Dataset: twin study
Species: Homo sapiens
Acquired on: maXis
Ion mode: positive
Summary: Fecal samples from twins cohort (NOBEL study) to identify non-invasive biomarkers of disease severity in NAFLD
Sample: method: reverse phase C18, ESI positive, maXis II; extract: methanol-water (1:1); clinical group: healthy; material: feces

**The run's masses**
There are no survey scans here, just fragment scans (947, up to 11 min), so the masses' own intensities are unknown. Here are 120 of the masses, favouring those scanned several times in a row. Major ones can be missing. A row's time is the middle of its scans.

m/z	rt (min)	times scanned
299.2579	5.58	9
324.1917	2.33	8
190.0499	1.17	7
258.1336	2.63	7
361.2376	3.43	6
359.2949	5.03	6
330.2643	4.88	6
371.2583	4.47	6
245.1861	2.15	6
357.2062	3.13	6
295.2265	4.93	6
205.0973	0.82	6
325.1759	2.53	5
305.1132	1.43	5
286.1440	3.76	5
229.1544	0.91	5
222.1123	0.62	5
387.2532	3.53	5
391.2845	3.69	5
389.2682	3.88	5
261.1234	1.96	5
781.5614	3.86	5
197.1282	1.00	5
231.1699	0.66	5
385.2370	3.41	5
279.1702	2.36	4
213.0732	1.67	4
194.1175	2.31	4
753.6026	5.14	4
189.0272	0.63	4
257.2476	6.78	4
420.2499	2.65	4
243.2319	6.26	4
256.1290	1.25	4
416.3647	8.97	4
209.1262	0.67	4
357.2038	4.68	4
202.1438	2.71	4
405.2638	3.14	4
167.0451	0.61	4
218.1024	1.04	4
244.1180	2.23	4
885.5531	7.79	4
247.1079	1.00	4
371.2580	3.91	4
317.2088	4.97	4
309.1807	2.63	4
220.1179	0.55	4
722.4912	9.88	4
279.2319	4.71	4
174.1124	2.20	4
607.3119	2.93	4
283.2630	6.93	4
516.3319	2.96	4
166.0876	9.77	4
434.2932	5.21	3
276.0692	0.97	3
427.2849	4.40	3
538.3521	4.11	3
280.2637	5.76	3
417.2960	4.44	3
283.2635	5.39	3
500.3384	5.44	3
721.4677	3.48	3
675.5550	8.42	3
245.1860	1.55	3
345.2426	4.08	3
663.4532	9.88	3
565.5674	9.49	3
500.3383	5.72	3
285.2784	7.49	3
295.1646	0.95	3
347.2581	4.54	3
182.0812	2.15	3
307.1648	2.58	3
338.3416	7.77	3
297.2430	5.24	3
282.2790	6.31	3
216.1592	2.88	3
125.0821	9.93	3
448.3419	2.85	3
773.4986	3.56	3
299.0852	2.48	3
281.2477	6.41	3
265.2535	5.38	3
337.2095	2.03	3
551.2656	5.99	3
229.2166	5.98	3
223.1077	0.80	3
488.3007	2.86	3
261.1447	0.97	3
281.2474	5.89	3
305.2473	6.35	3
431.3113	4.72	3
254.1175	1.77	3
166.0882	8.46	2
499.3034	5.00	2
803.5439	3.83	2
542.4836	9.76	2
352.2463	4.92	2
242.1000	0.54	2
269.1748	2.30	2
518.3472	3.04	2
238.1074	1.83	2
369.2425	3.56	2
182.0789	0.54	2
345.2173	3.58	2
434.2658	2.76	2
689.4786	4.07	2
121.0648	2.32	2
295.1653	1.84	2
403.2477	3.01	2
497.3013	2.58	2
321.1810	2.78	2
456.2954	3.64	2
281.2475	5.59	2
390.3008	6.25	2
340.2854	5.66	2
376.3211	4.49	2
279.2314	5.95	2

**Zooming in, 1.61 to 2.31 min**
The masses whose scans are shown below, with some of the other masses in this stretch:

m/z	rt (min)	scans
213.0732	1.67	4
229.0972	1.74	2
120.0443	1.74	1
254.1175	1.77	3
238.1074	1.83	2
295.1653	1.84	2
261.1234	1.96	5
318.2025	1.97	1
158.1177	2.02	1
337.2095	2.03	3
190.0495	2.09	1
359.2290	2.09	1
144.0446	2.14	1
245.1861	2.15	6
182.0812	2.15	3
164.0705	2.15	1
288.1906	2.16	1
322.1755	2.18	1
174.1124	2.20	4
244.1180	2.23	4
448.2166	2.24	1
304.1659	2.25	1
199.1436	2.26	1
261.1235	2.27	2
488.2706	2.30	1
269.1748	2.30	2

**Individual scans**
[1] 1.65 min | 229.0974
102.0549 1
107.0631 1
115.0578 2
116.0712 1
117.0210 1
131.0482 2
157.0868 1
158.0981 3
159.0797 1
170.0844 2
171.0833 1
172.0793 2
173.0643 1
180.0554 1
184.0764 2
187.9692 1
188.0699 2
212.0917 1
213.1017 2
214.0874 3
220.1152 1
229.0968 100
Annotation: Losses from the precursor: CH3NO to 184.0764. No formula scored well. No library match.

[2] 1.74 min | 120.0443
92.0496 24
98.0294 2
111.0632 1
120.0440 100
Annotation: Likely formula C7H5NO ([M+H]+, ion C7H6NO+). Confidence 0.98.
Assigned peaks: 120.0440 precursor | 92.0496 C6H6N+ (CO lost)
Candidates for C7H5NO [M+H]+, with the chance of each: 2-Hydroxybenzonitrile, N#Cc1ccccc1O 0.27 | 4-Hydroxybenzonitrile, N#Cc1ccc(O)cc1 0.08 | Benzisoxazole, c1ccc2oncc2c1 0.07 | not listed 0.58

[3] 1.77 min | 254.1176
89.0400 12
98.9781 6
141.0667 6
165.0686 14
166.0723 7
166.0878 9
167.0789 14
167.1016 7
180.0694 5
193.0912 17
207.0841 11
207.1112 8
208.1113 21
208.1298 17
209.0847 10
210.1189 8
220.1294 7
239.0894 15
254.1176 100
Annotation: Losses from the precursor: H2S to 220.1294, CH2O2 to 208.1113. No formula scored well. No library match.

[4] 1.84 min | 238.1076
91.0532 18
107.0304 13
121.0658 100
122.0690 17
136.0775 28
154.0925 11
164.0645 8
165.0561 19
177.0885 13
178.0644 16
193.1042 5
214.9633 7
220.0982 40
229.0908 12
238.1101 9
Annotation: Ion formula probably C12H16NO4+. This scan alone may not settle the call.

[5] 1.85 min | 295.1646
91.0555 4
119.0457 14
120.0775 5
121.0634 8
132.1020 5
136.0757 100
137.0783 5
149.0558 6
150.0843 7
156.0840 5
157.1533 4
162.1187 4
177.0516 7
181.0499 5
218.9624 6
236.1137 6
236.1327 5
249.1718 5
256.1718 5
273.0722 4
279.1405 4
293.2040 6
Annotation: Likely formula C15H22N2O4 ([M+H]+, ion C15H23N2O4+). This scan alone may not settle the call. Confidence 0.89.
Assigned peaks: 181.0499 C9H9O4+ | 149.0558 C4H9N2O4+ | 136.0757 C8H10NO+ | 132.1020 C6H14NO2+ | 119.0457 C3H7N2O3+

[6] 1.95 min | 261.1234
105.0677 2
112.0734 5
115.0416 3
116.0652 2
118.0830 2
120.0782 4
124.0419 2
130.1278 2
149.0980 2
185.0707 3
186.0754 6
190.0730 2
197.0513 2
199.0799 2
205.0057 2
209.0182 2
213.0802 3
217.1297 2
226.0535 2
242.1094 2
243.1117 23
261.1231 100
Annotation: Likely formula C14H16N2O3 ([M+H]+, ion C14H17N2O3+). Confidence 0.80.
Assigned peaks: 261.1231 precursor | 243.1117 C14H15N2O2+ (H2O lost) | 185.0707 C11H9N2O+ (C3H8O2 lost) | 115.0416 C8H5N+•

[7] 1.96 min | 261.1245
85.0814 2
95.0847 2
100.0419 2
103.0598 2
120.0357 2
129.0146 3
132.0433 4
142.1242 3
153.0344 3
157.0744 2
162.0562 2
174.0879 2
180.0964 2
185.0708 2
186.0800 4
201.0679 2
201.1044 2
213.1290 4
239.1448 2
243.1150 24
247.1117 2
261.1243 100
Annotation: Ion formula probably C14H17N2O3+. This scan alone may not settle the call.

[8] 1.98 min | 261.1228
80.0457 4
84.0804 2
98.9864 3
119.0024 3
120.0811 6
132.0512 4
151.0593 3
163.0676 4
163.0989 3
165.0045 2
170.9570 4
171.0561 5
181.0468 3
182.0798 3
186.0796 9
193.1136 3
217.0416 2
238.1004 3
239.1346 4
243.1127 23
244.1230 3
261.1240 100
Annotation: Ion formula probably C14H17N2O3+. Confidence 0.65.
Assigned peaks: 261.1240 precursor | 243.1127 C14H15N2O2+ (H2O lost) | 186.0796 C11H10N2O+• | 171.0561 C10H7N2O+ (C4H10O2 lost) | 163.0989 C10H13NO+• | 120.0811 C8H10N+ | 84.0804 C5H10N+

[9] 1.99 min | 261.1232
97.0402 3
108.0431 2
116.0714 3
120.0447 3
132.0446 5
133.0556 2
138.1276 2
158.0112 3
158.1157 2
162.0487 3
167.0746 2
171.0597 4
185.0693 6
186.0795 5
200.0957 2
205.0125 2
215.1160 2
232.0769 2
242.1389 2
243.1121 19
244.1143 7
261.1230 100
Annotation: Likely formula C14H16N2O3 ([M+H]+, ion C14H17N2O3+).

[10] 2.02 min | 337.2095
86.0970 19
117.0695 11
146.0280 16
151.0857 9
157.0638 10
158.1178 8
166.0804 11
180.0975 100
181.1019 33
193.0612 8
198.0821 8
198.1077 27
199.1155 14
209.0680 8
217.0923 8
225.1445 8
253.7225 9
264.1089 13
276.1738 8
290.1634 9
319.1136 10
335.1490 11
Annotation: Ion formula probably C16H30N2NaO4+. This scan alone may not settle the call. Some main peaks are unassigned, so the spectrum may be mixed.

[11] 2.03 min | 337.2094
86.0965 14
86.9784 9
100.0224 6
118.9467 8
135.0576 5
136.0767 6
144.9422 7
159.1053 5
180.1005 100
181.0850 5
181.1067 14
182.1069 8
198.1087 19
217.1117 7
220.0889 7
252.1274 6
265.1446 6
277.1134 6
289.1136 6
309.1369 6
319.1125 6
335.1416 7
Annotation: Ion formula probably C16H30N2NaO4+. This scan alone may not settle the call.

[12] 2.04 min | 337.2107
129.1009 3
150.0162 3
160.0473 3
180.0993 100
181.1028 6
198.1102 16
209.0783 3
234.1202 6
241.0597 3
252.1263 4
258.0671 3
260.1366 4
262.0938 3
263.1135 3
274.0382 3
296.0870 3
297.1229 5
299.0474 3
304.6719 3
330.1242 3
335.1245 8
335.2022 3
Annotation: Ion formula probably C16H30N2NaO4+. This scan alone may not settle the call. Confidence 0.67.
Assigned peaks: 198.1102 C8H17NNaO3+ | 180.0993 C8H15NNaO2+

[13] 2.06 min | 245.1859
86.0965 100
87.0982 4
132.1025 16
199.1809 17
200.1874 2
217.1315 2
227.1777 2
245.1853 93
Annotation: Likely formula C12H24N2O3 ([M+H]+, ion C12H25N2O3+). Confidence 0.90. Class: Carboxylic acids and derivatives. This scan alone may not settle the call.
Assigned peaks: 245.1853 precursor | 199.1809 C11H23N2O+ (CH2O2 lost) | 132.1025 C6H14NO2+ | 86.0965 C5H12N+
Candidates for C12H24N2O3 [M+H]+, with the chance of each: Leucylleucine, CC(C)CC(N)C(=O)NC(CC(C)C)C(=O)O 0.25 | H-Leu-Ile-OH, CCC(C)C(NC(=O)C(N)CC(C)C)C(=O)O 0.11 | Isoleucylisoleucine, CCC(C)C(N)C(=O)NC(C(=O)O)C(C)CC 0.05 | H-Ile-Leu-OH, CCC(C)C(N)C(=O)NC(CC(C)C)C(=O)O 0.04 | not listed 0.55

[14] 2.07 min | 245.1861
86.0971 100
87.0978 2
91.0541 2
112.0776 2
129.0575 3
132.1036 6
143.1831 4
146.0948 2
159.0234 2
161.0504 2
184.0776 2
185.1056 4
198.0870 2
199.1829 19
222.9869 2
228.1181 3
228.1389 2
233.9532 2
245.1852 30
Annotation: Likely formula C12H24N2O3 ([M+H]+, ion C12H25N2O3+). This scan alone may not settle the call. Confidence 0.90.
Assigned peaks: 245.1852 precursor | 86.0971 C5H12N+
Candidates for C12H24N2O3 [M+H]+, with the chance of each: Leucylleucine, CC(C)CC(N)C(=O)NC(CC(C)C)C(=O)O 0.25 | H-Leu-Ile-OH, CCC(C)C(NC(=O)C(N)CC(C)C)C(=O)O 0.11 | Isoleucylisoleucine, CCC(C)C(N)C(=O)NC(C(=O)O)C(C)CC 0.05 | H-Ile-Leu-OH, CCC(C)C(N)C(=O)NC(CC(C)C)C(=O)O 0.04 | not listed 0.55

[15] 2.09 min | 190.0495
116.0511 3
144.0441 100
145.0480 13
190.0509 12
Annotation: Likely formula C10H7NO3 ([M+H]+, ion C10H8NO3+). This scan alone may not settle the call. Confidence 0.91.
Assigned peaks: 190.0509 precursor | 144.0441 C9H6NO+ (CH2O2 lost)
Candidates for C10H7NO3 [M+H]+, with the chance of each: Kynurenic acid, O=C(O)c1cc(=O)c2ccccc2[nH]1 0.31 | not listed 0.69

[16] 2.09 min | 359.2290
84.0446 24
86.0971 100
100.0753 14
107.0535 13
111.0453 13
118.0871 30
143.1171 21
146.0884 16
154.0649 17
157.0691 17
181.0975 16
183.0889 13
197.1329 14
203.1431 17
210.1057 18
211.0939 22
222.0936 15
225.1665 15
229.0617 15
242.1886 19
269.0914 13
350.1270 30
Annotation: Likely formula C16H30N4O5 ([M+H]+, ion C16H31N4O5+). This scan alone may not settle the call. Confidence 0.90.
Assigned peaks: 211.0939 C9H13N3O3+• | 203.1431 C14H19O+ | 183.0889 C9H13NO3+• | 181.0975 C9H13N2O2+ | 154.0649 C11H8N+ | 143.1171 C7H15N2O+ | 118.0871 C5H12NO2+ | 100.0753 C5H10NO+ | 86.0971 C5H12N+ | 84.0446 C4H6NO+

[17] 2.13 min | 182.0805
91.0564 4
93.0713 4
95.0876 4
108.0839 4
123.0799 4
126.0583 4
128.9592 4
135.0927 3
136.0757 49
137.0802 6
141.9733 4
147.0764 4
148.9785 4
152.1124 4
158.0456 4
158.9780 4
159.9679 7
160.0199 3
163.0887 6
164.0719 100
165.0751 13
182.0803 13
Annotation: Ion formula probably C9H12NO3+. This scan alone may not settle the call.

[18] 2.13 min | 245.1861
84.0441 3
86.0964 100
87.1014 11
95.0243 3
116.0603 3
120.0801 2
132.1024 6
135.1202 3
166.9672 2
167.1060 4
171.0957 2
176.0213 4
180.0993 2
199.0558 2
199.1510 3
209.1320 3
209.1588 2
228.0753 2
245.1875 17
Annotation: Likely formula C12H24N2O3 ([M+H]+, ion C12H25N2O3+). This scan alone may not settle the call. Confidence 0.88.
Assigned peaks: 245.1875 precursor | 167.1060 C10H15O2+ | 132.1024 C6H14NO2+ | 86.0964 C5H12N+
Candidates for C12H24N2O3 [M+H]+, with the chance of each: Leucylleucine, CC(C)CC(N)C(=O)NC(CC(C)C)C(=O)O 0.21 | H-Leu-Ile-OH, CCC(C)C(NC(=O)C(N)CC(C)C)C(=O)O 0.10 | H-Ile-Leu-OH, CCC(C)C(N)C(=O)NC(CC(C)C)C(=O)O 0.05 | Isoleucylisoleucine, CCC(C)C(N)C(=O)NC(C(=O)O)C(C)CC 0.04 | not listed 0.60

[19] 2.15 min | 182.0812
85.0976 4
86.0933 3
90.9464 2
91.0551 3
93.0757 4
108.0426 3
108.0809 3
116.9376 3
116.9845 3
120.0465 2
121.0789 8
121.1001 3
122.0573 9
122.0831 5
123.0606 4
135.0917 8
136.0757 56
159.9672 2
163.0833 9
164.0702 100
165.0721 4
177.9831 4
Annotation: Likely formula C9H11NO3 ([M+H]+, ion C9H12NO3+). This scan alone may not settle the call. Confidence 0.74.
Assigned peaks: 164.0702 C9H10NO2+ (H2O lost) | 136.0757 C8H10NO+ (CH2O2 lost)

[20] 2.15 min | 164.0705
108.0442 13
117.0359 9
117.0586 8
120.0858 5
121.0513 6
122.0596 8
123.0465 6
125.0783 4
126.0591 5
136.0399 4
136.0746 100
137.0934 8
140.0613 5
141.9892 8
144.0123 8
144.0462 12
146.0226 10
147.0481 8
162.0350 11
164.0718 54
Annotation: Comes out with scan 19, and the two masses fit one molecule, C9H11NO3, as [M+H]+ there and [M+H-H2O]+ here. The ion is then C9H10NO2+.
Assigned peaks: 164.0718 precursor | 136.0746 C8H10NO+ (CO lost) | 136.0399 C7H6NO2+ (C2H4 lost) | 122.0596 C7H8NO+ (C2H2O lost) | 108.0442 C6H6NO+ (C3H4O lost)
Candidates for C9H9NO2 [M+H]+, with the chance of each: 5-oxo-2,3-dihydro-1H-indolizine-7-carbaldehyde, O=Cc1cc2n(c(=O)c1)CCC2 0.07 | 7-amino-2,3-dihydro-1-benzofuran-4-carbaldehyde, Nc1ccc(C=O)c2c1OCC2 0.03 | 4-oxo-1,5,6,7-tetrahydroindole-2-carbaldehyde, O=Cc1cc2c([nH]1)CCCC2=O 0.03 | not listed 0.87

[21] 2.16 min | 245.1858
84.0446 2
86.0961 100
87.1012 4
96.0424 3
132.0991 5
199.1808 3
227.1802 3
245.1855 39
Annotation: Likely formula C12H24N2O3 ([M+H]+, ion C12H25N2O3+). This scan alone may not settle the call. Confidence 0.91.
Assigned peaks: 245.1855 precursor | 86.0961 C5H12N+
Candidates for C12H24N2O3 [M+H]+, with the chance of each: Leucylleucine, CC(C)CC(N)C(=O)NC(CC(C)C)C(=O)O 0.09 | H-Leu-Ile-OH, CCC(C)C(NC(=O)C(N)CC(C)C)C(=O)O 0.08 | H-Ile-Leu-OH, CCC(C)C(N)C(=O)NC(CC(C)C)C(=O)O 0.05 | not listed 0.78

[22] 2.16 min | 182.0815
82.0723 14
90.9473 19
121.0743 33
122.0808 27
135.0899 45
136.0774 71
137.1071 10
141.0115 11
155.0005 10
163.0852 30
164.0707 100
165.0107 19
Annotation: Likely formula C9H11NO3 ([M+H]+, ion C9H12NO3+).

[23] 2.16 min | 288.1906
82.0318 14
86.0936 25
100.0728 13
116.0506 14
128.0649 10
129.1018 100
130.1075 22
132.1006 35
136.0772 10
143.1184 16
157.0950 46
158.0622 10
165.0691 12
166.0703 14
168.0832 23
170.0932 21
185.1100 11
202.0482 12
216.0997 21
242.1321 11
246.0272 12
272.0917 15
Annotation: Ion formula probably C13H26N3O4+. This scan alone may not settle the call. Some main peaks are unassigned, so the spectrum may be mixed.

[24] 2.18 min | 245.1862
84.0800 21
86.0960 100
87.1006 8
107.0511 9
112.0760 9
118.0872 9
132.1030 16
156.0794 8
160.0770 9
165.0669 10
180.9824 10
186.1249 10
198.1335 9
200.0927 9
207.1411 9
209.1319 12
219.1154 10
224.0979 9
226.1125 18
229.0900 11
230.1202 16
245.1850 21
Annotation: Ion formula probably C12H25N2O3+. Confidence 0.89.
Assigned peaks: 245.1850 precursor | 112.0760 C6H10NO+ | 86.0960 C5H12N+ | 84.0800 C5H10N+

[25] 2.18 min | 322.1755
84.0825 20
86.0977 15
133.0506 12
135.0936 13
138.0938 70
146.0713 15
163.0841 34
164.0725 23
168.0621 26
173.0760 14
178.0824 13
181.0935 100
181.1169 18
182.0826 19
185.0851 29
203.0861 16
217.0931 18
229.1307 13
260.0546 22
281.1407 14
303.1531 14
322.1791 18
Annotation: Ion formula probably C16H24N3O4+. This scan alone may not settle the call. Some main peaks are unassigned, so the spectrum may be mixed.

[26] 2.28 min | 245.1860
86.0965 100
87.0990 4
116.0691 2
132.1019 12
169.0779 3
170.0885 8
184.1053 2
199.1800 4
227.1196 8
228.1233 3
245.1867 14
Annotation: Likely formula C12H24N2O3 ([M+H]+, ion C12H25N2O3+). This scan alone may not settle the call. Confidence 0.90.
Assigned peaks: 245.1867 precursor | 132.1019 C6H14NO2+ | 86.0965 C5H12N+
Candidates for C12H24N2O3 [M+H]+, with the chance of each: Leucylleucine, CC(C)CC(N)C(=O)NC(CC(C)C)C(=O)O 0.24 | H-Leu-Ile-OH, CCC(C)C(NC(=O)C(N)CC(C)C)C(=O)O 0.08 | H-Ile-Leu-OH, CCC(C)C(N)C(=O)NC(CC(C)C)C(=O)O 0.03 | not listed 0.65

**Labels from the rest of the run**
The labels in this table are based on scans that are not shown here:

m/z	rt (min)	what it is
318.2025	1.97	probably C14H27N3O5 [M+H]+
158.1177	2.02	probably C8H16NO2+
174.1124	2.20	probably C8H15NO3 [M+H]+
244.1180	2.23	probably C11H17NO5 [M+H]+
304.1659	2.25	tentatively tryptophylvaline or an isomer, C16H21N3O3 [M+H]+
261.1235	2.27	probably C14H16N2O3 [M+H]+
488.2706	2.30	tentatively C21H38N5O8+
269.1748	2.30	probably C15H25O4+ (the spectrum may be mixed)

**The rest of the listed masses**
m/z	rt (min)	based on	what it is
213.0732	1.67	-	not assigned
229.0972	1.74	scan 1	not assigned
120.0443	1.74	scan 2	probably C7H5NO [M+H]+
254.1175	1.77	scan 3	not assigned
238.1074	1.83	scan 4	tentatively C12H16NO4+
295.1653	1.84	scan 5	probably C15H22N2O4 [M+H]+
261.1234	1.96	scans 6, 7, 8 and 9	probably C14H16N2O3 [M+H]+
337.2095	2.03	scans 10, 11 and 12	tentatively C16H30N2NaO4+ (the spectrum may be mixed)
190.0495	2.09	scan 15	probably C10H7NO3 [M+H]+
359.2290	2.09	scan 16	probably C16H30N4O5 [M+H]+
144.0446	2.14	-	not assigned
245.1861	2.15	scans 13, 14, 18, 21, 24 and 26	probably C12H24N2O3 [M+H]+
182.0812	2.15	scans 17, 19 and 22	probably C9H11NO3 [M+H]+
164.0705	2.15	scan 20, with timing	probably [M+H-H2O]+ of the molecule that gives 182.0812 (C9H11NO3)
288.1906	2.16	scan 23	tentatively C13H26N3O4+ (the spectrum may be mixed)
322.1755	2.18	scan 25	tentatively C16H24N3O4+ (the spectrum may be mixed)
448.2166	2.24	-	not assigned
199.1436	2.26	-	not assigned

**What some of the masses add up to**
- At 2.15 min, 2 masses probably come from one molecule, C9H11NO3: 182.0812 [M+H]+ and 164.0705 [M+H-H2O]+.